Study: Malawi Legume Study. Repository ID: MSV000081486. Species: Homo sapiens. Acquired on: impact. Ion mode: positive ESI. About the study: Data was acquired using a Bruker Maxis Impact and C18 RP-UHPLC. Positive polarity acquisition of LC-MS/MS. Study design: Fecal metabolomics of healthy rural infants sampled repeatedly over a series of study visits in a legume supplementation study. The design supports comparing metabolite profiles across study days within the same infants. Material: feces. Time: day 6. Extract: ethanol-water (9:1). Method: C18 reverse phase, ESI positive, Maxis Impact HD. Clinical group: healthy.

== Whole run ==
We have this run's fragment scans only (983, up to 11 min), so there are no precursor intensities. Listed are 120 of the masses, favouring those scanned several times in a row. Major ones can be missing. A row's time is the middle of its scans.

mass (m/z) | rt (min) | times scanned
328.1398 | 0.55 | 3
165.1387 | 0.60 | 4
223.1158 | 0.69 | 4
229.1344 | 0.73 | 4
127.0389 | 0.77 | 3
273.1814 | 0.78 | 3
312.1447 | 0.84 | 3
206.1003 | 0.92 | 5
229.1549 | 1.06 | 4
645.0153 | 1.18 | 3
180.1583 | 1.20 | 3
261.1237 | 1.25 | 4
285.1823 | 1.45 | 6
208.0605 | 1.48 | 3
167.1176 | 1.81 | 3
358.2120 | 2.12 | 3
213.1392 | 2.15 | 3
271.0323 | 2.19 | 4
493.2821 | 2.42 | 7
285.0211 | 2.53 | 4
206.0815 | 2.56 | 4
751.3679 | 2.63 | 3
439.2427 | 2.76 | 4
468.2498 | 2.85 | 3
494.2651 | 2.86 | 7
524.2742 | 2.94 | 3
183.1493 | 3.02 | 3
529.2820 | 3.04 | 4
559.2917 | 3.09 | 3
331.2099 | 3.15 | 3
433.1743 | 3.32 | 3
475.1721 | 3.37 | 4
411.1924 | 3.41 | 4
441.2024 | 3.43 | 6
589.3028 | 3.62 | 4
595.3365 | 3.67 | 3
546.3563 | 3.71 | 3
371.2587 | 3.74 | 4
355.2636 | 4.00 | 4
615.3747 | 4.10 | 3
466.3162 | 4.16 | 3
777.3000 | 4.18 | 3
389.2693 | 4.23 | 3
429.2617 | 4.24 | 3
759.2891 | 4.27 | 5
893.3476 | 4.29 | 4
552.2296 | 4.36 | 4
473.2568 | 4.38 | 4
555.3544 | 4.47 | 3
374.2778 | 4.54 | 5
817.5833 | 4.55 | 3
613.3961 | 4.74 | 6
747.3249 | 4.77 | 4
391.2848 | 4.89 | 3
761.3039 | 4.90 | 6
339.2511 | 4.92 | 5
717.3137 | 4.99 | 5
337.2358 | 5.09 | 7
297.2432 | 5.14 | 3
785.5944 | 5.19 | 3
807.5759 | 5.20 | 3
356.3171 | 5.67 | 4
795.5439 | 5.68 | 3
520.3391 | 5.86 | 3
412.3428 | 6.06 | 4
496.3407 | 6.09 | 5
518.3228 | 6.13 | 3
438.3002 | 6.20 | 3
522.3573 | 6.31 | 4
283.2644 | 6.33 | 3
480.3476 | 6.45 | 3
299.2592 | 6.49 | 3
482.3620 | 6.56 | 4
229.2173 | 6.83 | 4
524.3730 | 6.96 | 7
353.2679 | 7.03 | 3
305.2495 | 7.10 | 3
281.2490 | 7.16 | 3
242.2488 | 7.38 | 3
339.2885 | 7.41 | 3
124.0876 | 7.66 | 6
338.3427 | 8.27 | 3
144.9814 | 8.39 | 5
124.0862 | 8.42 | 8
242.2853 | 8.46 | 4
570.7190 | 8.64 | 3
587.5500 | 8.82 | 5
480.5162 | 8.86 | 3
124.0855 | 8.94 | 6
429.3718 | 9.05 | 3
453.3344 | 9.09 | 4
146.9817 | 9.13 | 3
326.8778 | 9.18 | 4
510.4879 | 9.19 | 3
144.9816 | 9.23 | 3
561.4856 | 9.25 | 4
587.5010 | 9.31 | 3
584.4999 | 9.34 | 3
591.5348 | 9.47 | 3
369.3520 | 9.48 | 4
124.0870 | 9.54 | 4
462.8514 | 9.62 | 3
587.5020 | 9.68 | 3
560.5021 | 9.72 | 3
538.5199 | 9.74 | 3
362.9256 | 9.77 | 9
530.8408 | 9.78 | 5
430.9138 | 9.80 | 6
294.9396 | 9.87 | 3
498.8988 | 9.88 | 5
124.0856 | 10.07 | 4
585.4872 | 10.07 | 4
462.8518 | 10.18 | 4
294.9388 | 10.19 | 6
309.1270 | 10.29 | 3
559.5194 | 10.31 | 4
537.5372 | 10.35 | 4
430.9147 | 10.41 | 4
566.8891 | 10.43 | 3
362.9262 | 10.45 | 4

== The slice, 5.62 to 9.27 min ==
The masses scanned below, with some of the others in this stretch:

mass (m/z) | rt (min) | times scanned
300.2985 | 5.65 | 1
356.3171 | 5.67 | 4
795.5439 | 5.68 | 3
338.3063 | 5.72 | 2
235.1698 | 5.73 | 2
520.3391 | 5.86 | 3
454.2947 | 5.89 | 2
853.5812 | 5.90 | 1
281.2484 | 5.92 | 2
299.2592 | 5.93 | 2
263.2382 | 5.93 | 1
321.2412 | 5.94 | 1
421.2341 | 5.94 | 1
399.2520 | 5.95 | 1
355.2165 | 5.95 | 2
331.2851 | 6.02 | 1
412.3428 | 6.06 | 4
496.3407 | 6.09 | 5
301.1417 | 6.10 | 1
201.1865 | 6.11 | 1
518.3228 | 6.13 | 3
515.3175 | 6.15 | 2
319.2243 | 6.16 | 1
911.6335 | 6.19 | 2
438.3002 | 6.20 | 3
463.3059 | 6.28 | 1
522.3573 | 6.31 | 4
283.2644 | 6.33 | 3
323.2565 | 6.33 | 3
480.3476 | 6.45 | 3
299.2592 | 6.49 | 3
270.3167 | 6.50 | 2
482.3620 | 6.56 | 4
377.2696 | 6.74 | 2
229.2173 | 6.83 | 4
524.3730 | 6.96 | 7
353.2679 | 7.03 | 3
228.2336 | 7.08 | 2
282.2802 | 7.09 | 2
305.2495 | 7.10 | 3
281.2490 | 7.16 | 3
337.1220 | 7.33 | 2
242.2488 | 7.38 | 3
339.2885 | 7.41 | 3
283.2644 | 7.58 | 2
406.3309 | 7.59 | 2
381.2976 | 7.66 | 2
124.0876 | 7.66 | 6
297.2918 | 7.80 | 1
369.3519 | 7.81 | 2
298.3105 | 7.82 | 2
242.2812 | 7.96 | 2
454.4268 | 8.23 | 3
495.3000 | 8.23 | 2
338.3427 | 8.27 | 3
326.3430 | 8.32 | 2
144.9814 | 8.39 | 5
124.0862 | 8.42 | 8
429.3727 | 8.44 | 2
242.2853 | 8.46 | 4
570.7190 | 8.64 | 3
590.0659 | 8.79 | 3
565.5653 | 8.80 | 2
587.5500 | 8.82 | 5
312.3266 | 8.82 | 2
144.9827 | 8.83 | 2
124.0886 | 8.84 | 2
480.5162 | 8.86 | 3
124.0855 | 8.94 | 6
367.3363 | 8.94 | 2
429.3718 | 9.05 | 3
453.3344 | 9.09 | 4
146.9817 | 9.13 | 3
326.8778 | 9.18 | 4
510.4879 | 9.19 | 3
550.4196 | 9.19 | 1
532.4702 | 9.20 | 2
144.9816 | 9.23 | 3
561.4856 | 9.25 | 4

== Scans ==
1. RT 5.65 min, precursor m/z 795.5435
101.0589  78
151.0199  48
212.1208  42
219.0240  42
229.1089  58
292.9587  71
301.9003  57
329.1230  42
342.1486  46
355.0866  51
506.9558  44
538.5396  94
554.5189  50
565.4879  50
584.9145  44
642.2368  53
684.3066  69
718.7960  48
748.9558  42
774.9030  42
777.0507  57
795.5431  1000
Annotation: Tentative composition C39H80NaO14+. This ion alone may not settle the call.

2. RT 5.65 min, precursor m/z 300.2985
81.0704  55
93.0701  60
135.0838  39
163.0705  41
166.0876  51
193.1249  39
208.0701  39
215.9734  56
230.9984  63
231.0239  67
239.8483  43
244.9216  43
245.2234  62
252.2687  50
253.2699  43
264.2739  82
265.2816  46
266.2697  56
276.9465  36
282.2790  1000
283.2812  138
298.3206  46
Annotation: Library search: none. No formula scored well. By mass alone: 93.0701 C7H9+, 81.0704 C6H9+.

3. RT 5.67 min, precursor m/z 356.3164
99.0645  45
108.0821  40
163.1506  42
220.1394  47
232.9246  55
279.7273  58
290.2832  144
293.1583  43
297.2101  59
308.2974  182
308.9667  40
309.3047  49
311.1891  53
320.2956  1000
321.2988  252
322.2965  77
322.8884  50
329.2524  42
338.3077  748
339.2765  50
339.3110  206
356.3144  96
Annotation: Tentatively the lipid Cer 21:1;O2 (C21H41NO3, [M+H]+). (p = 0.54).
Annotated peaks: 356.3144: C21H42NO3+ precursor; 338.3077: C21H40NO2+; 320.2956: C21H38NO+; 308.2974: C20H38NO+; 290.2832: C20H36N+; 108.0821: C7H10N+

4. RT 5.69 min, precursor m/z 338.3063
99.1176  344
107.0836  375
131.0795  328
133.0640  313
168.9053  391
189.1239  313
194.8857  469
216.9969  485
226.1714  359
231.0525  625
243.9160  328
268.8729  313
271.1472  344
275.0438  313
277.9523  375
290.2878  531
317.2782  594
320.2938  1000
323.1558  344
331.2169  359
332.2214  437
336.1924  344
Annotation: Composition C21H40NO2+; not identified further.

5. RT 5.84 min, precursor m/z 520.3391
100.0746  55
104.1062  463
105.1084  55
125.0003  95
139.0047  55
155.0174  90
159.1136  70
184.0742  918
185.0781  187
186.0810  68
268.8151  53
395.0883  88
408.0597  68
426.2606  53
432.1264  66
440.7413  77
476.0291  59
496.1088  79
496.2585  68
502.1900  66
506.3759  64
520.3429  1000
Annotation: Lipid: LPC 18:2 (C26H50NO7P, [M+H]+).
Annotated peaks: 520.3429: C26H51NO7P+ precursor; 426.2606: C19H41NO7P+; 184.0742: C5H15NO4P+; 125.0003: C2H6O4P+; 104.1062: C5H14NO+; 100.0746: C5H10NO+

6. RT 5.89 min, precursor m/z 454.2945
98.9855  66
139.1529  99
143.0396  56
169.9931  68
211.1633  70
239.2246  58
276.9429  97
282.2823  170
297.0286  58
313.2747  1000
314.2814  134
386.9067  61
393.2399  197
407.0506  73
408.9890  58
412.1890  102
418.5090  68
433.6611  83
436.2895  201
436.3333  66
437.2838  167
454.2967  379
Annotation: Lipid: LPE 16:0 (C21H44NO7P, [M+H]+).
Annotated peaks: 454.2967: C21H45NO7P+ precursor; 393.2399: C19H38O6P+; 313.2747: C19H37O3+; 98.9855: H4O4P+

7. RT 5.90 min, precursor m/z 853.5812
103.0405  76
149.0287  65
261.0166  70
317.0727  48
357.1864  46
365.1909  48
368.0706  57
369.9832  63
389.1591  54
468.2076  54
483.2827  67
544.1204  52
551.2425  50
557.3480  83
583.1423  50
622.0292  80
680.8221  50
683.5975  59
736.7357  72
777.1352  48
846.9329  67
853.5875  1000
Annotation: Tentative composition C42H86NaO15+. This ion alone may not settle the call.

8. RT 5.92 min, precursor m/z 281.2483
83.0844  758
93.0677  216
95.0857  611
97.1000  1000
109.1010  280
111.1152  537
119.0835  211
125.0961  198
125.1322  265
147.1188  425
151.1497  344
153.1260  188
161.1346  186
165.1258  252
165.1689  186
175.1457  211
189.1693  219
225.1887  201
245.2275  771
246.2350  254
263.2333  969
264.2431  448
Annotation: Ion C18H33O2+, likely [M+H]+ of C18H32O2; structure open. (p = 0.81).
Annotated peaks: 245.2275: C18H29+; 125.1322: C9H17+; 125.0961: C8H13O+; 109.1010: C8H13+; 97.1000: C7H13+; 95.0857: C7H11+; 83.0844: C6H11+

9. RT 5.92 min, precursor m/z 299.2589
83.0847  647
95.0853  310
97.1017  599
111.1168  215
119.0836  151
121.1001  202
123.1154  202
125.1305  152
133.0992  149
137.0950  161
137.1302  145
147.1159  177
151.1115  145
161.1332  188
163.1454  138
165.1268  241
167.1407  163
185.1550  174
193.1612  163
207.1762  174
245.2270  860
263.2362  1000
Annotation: Composition C18H35O3+; not identified further. (p = 1.00).
Annotated peaks: 263.2362: C18H31O+; 245.2270: C18H29+; 185.1550: C11H21O2+; 161.1332: C12H17+; 151.1115: C10H15O+; 147.1159: C11H15+; 137.0950: C9H13O+; 121.1001: C9H13+; 111.1168: C8H15+; 97.1017: C7H13+; 95.0853: C7H11+; 83.0847: C6H11+

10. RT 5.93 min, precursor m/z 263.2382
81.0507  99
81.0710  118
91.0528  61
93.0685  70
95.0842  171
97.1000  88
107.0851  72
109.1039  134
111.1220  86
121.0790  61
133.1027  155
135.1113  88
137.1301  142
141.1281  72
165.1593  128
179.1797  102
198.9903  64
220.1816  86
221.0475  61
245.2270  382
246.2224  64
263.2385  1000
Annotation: Composition C18H31O+; not identified further.

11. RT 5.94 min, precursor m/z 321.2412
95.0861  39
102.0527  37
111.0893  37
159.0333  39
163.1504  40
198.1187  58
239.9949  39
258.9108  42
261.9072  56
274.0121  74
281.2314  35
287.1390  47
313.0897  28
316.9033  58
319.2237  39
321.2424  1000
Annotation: Tentative composition C20H33O3+. This scan alone may not settle the call.

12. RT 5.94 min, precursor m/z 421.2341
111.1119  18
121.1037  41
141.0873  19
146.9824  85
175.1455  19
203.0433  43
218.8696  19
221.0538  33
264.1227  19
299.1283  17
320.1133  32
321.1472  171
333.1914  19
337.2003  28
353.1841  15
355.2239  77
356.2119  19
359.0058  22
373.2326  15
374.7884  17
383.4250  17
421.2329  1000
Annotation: Composition C18H39NaO7P+; not identified further. This scan alone may not settle the call.

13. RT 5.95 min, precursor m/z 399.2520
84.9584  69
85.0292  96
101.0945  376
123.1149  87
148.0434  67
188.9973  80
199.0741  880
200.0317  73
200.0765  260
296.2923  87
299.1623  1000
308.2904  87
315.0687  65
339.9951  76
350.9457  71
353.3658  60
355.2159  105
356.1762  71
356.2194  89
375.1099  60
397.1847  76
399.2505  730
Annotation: Tentatively Tri(butoxyethyl)phosphate, CCCCOCCOP(=O)(OCCOCCCC)OCCOCCCC (C18H39O7P, [M+H]+). (p = 0.58).
Structure candidates for C18H39O7P [M+H]+, most likely first: Tri(butoxyethyl)phosphate, CCCCOCCOP(=O)(OCCOCCCC)OCCOCCCC: 73%; tris[1-(2-methylpropoxy)ethyl] phosphate, CC(C)COC(C)OP(=O)(OC(C)OCC(C)C)OC(C)OCC(C)C: 5%; none of these: 22%
Annotated peaks: 399.2505: C18H40O7P+ precursor; 299.1623: C12H28O6P+; 85.0292: C4H5O2+

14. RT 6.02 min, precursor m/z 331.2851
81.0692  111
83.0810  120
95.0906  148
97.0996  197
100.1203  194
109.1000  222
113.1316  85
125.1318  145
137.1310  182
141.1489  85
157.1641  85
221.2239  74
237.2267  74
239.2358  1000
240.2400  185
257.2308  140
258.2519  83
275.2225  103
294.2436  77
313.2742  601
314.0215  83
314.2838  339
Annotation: Tentatively the lipid MG 16:0 (C19H38O4, [M+H]+). (p = 0.58).
Annotated peaks: 313.2742: C19H37O3+; 275.2225: C15H31O4+; 239.2358: C16H31O+; 125.1318: C9H17+; 113.1316: C8H17+; 109.1000: C8H13+; 81.0692: C6H9+

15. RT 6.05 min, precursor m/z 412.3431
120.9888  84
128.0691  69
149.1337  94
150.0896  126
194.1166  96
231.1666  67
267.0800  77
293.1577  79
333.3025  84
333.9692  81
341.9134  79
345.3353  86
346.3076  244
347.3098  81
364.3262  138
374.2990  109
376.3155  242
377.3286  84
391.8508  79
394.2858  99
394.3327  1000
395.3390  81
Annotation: Tentative composition C24H46NO4+. (p = 0.82).
Annotated peaks: 394.3327: C24H44NO3+; 345.3353: C21H45O3+; 194.1166: C11H16NO2+; 149.1337: C11H17+

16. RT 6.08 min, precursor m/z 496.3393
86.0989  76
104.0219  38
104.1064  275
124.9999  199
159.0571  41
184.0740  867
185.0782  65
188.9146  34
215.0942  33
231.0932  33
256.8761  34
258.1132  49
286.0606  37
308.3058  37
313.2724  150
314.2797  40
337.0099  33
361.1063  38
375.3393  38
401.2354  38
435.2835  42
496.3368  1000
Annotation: [M+H]+ of LPC 16:0, C24H50NO7P (rule-based lipid annotation).
Annotated peaks: 496.3368: C24H51NO7P+ precursor; 313.2724: C19H37O3+; 184.0740: C5H15NO4P+; 124.9999: C2H6O4P+; 104.1064: C5H14NO+

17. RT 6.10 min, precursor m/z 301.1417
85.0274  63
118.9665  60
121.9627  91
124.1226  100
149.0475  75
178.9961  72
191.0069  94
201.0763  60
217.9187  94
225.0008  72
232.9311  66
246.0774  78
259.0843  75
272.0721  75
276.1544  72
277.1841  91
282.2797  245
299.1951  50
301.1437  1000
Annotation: Tentative composition C16H22NaO4+. This scan alone may not settle the call.

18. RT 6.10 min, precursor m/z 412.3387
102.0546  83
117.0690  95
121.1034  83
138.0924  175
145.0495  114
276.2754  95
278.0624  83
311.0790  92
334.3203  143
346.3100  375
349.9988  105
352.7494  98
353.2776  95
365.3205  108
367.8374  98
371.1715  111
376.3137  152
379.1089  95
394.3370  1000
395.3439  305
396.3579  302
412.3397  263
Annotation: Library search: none. No formula scored well. By mass alone: 138.0924 C8H12NO+, 102.0546 C4H8NO2+.

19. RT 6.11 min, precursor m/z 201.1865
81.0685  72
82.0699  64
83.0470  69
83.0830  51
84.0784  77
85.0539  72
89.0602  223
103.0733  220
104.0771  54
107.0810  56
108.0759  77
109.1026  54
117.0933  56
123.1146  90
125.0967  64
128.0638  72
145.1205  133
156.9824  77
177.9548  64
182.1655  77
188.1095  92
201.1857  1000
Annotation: Tentative composition C12H25O2+. This scan alone may not settle the call.

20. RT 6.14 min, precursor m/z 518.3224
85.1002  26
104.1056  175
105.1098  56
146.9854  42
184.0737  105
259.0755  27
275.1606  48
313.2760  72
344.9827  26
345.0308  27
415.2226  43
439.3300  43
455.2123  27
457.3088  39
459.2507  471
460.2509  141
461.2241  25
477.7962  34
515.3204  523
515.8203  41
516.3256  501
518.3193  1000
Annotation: Elutes with scan 16, and together they fit one molecule, C24H50NO7P, as [M+H]+ there and [M+Na]+ here. Tentatively the lipid LPC 16:0 (C24H50NO7P, [M+Na]+).

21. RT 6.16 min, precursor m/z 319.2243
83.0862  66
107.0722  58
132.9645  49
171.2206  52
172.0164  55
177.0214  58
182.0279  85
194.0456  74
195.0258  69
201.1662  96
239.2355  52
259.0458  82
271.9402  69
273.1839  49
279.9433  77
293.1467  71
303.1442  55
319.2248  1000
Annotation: Tentative composition C20H31O3+. This scan alone may not settle the call.

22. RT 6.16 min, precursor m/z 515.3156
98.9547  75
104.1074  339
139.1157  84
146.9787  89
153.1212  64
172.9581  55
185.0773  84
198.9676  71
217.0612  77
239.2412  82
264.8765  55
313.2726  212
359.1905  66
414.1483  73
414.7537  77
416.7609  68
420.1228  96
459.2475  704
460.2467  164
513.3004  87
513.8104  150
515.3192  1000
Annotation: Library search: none. No formula scored well. By mass alone: 104.1074 C5H14NO+. Possible markers: 104.1074 (choline).

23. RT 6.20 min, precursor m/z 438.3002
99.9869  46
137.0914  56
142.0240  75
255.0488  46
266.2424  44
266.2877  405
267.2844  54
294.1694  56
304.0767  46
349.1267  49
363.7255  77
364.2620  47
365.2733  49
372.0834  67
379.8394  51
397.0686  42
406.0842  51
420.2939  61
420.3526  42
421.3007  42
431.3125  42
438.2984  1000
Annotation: Composition C21H45NO6P+; not identified further. This scan alone may not settle the call.

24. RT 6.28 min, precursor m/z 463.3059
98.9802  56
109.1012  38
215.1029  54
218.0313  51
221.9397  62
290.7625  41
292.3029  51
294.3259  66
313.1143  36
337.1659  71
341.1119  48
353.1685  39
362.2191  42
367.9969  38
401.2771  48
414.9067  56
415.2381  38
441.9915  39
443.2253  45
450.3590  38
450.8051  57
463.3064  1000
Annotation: Tentative composition C27H43O6+.

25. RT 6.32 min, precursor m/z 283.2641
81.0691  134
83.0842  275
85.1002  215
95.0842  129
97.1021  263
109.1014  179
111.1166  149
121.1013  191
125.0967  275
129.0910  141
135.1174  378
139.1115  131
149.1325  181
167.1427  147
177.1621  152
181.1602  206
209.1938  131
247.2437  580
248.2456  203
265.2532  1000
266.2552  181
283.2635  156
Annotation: Composition C18H35O2+; not identified further. (p = 1.00).
Annotated peaks: 283.2635: C18H35O2+ precursor; 265.2532: C18H33O+; 247.2437: C18H31+; 181.1602: C12H21O+; 167.1427: C11H19O+; 149.1325: C11H17+; 139.1115: C9H15O+; 135.1174: C10H15+; 129.0910: C7H13O2+; 125.0967: C8H13O+; 121.1013: C9H13+; 111.1166: C8H15+; 109.1014: C8H13+; 97.1021: C7H13+; 85.1002: C6H13+; 81.0691: C6H9+

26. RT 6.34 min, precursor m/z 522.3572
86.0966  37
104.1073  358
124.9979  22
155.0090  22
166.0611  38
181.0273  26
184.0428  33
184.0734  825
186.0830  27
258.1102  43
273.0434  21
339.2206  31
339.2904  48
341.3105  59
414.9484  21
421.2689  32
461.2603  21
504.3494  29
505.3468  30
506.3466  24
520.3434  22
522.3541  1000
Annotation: Fragments are those of a lysophosphatidylcholine. Mass fits LPC 18:1, C26H52NO7P, as [M+H]+.
Annotated peaks: 522.3541: C26H53NO7P+ precursor; 339.2904: C21H39O3+; 258.1102: C8H21NO6P+; 184.0734: C5H15NO4P+; 104.1073: C5H14NO+; 86.0966: C5H12N+

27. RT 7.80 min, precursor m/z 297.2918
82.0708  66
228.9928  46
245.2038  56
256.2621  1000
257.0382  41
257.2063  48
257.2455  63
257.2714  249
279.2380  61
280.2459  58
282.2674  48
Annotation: Composition C18H37N2O+; not identified further. (p = 0.98).
Annotated peaks: 256.2621: C16H34NO+

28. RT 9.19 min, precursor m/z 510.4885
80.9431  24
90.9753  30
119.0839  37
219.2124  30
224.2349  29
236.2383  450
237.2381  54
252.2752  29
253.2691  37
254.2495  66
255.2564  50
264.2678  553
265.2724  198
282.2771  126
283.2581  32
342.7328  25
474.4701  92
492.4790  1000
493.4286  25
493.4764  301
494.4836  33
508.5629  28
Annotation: [M+H]+ of Cer 32:1;O2, C32H63NO3 (rule-based lipid annotation).
Annotated peaks: 492.4790: C32H62NO2+; 474.4701: C32H60NO+; 282.2771: C18H36NO+; 264.2678: C18H34N+; 254.2495: C16H32NO+; 236.2383: C16H30N+

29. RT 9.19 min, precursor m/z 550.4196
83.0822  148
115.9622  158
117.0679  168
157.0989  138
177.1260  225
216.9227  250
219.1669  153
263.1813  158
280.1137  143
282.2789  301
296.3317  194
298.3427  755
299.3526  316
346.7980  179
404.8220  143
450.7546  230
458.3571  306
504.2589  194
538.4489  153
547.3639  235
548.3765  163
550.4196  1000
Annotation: Tentative composition C29H61NO6P+. The call may need more than this one scan.

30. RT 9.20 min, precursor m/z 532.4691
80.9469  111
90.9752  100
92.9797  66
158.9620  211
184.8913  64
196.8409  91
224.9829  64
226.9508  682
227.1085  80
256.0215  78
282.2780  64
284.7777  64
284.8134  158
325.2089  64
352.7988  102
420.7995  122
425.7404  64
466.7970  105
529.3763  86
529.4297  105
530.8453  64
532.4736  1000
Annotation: Elutes with scan 28, and the two masses fit one molecule, C32H63NO3, as [M+H]+ there and [M+Na]+ here. That would make the ion C32H63NNaO3+.

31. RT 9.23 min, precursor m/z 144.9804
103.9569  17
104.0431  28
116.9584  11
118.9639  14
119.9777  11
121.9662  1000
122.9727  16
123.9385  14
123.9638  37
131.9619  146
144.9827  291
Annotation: Likely inorganic or metal-containing ion. (p = 0.80)

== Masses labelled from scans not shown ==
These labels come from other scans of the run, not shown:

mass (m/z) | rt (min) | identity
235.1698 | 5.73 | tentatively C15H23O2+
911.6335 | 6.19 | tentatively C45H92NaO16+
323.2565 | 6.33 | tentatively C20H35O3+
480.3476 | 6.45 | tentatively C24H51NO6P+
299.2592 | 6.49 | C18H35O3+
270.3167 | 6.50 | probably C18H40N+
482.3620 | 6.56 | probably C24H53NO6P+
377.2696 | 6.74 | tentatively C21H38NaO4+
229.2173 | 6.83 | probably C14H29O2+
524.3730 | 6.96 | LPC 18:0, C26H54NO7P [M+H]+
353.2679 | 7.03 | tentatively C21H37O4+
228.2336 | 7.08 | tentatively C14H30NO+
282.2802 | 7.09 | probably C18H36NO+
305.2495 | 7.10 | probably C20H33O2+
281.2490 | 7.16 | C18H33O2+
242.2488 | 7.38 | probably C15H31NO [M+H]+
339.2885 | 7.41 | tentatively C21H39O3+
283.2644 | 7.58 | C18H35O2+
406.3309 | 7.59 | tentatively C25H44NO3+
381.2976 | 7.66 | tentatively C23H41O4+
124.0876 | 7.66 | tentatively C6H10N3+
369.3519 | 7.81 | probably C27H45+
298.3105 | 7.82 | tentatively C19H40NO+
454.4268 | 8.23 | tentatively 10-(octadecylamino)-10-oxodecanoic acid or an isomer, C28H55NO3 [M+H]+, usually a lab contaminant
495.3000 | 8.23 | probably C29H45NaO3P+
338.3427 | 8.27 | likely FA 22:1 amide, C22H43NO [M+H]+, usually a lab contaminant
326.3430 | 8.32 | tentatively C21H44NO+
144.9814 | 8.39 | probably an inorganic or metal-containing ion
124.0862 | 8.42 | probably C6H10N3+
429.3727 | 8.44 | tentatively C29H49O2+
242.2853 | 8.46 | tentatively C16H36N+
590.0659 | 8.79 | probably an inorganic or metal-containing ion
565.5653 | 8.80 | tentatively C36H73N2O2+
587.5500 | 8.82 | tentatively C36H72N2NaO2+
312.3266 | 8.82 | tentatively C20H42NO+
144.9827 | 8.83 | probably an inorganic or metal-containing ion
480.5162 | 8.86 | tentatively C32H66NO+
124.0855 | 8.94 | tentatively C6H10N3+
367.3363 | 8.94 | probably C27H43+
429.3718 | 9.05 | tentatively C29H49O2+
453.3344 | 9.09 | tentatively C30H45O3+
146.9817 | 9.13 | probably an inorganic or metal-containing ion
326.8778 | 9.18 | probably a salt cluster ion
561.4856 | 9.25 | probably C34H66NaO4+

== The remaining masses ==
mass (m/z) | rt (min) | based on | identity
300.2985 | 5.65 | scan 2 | unassigned
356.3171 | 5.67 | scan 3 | tentatively Cer 21:1;O2, C21H41NO3 [M+H]+
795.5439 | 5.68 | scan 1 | tentatively C39H80NaO14+
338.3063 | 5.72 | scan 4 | probably C21H40NO2+
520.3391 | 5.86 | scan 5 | LPC 18:2, C26H50NO7P [M+H]+
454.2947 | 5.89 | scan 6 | LPE 16:0, C21H44NO7P [M+H]+
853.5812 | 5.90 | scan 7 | tentatively C42H86NaO15+
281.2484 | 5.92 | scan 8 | probably C18H32O2 [M+H]+
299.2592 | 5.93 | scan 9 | C18H35O3+
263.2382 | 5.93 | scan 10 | probably C18H31O+
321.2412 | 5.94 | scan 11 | tentatively C20H33O3+
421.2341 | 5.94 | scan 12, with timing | probably [M+Na]+ of the molecule that gives 399.2520 (tentatively Tri(butoxyethyl)phosphate), usually a lab contaminant
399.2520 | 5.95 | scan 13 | tentatively Tri(butoxyethyl)phosphate, C18H39O7P [M+H]+, usually a lab contaminant
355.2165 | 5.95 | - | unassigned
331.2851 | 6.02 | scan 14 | tentatively MG 16:0, C19H38O4 [M+H]+
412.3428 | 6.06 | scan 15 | tentatively C24H46NO4+
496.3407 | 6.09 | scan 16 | LPC 16:0, C24H50NO7P [M+H]+
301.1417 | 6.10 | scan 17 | tentatively C16H22NaO4+
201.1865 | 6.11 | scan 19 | tentatively C12H25O2+
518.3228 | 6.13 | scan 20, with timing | probably [M+Na]+ of the molecule that gives 496.3407 (LPC 16:0)
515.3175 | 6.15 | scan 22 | unassigned
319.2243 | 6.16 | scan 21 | tentatively C20H31O3+
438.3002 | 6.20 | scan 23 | probably C21H45NO6P+
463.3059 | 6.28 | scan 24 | tentatively C27H43O6+
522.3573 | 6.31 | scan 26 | LPC 18:1, C26H52NO7P [M+H]+
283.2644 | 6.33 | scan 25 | C18H35O2+
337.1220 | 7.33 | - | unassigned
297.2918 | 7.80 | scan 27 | C18H37N2O+
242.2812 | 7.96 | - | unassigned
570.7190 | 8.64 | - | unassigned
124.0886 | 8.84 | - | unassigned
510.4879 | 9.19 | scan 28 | Cer 32:1;O2, C32H63NO3 [M+H]+
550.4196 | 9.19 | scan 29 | tentatively C29H61NO6P+
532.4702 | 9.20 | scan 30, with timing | probably [M+Na]+ of the molecule that gives 510.4879 (Cer 32:1;O2)
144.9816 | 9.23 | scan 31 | probably an inorganic or metal-containing ion

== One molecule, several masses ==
- At 5.95 min, 2 masses probably come from one molecule, tentatively Tri(butoxyethyl)phosphate (C18H39O7P), usually a lab contaminant: 399.2520 [M+H]+ and 421.2341 [M+Na]+.
- At 6.09 min, 2 masses probably come from one molecule, LPC 16:0 (C24H50NO7P): 496.3407 [M+H]+ and 518.3228 [M+Na]+.
- At 9.19 min, 2 masses probably come from one molecule, Cer 32:1;O2 (C32H63NO3): 510.4879 [M+H]+ and 532.4702 [M+Na]+.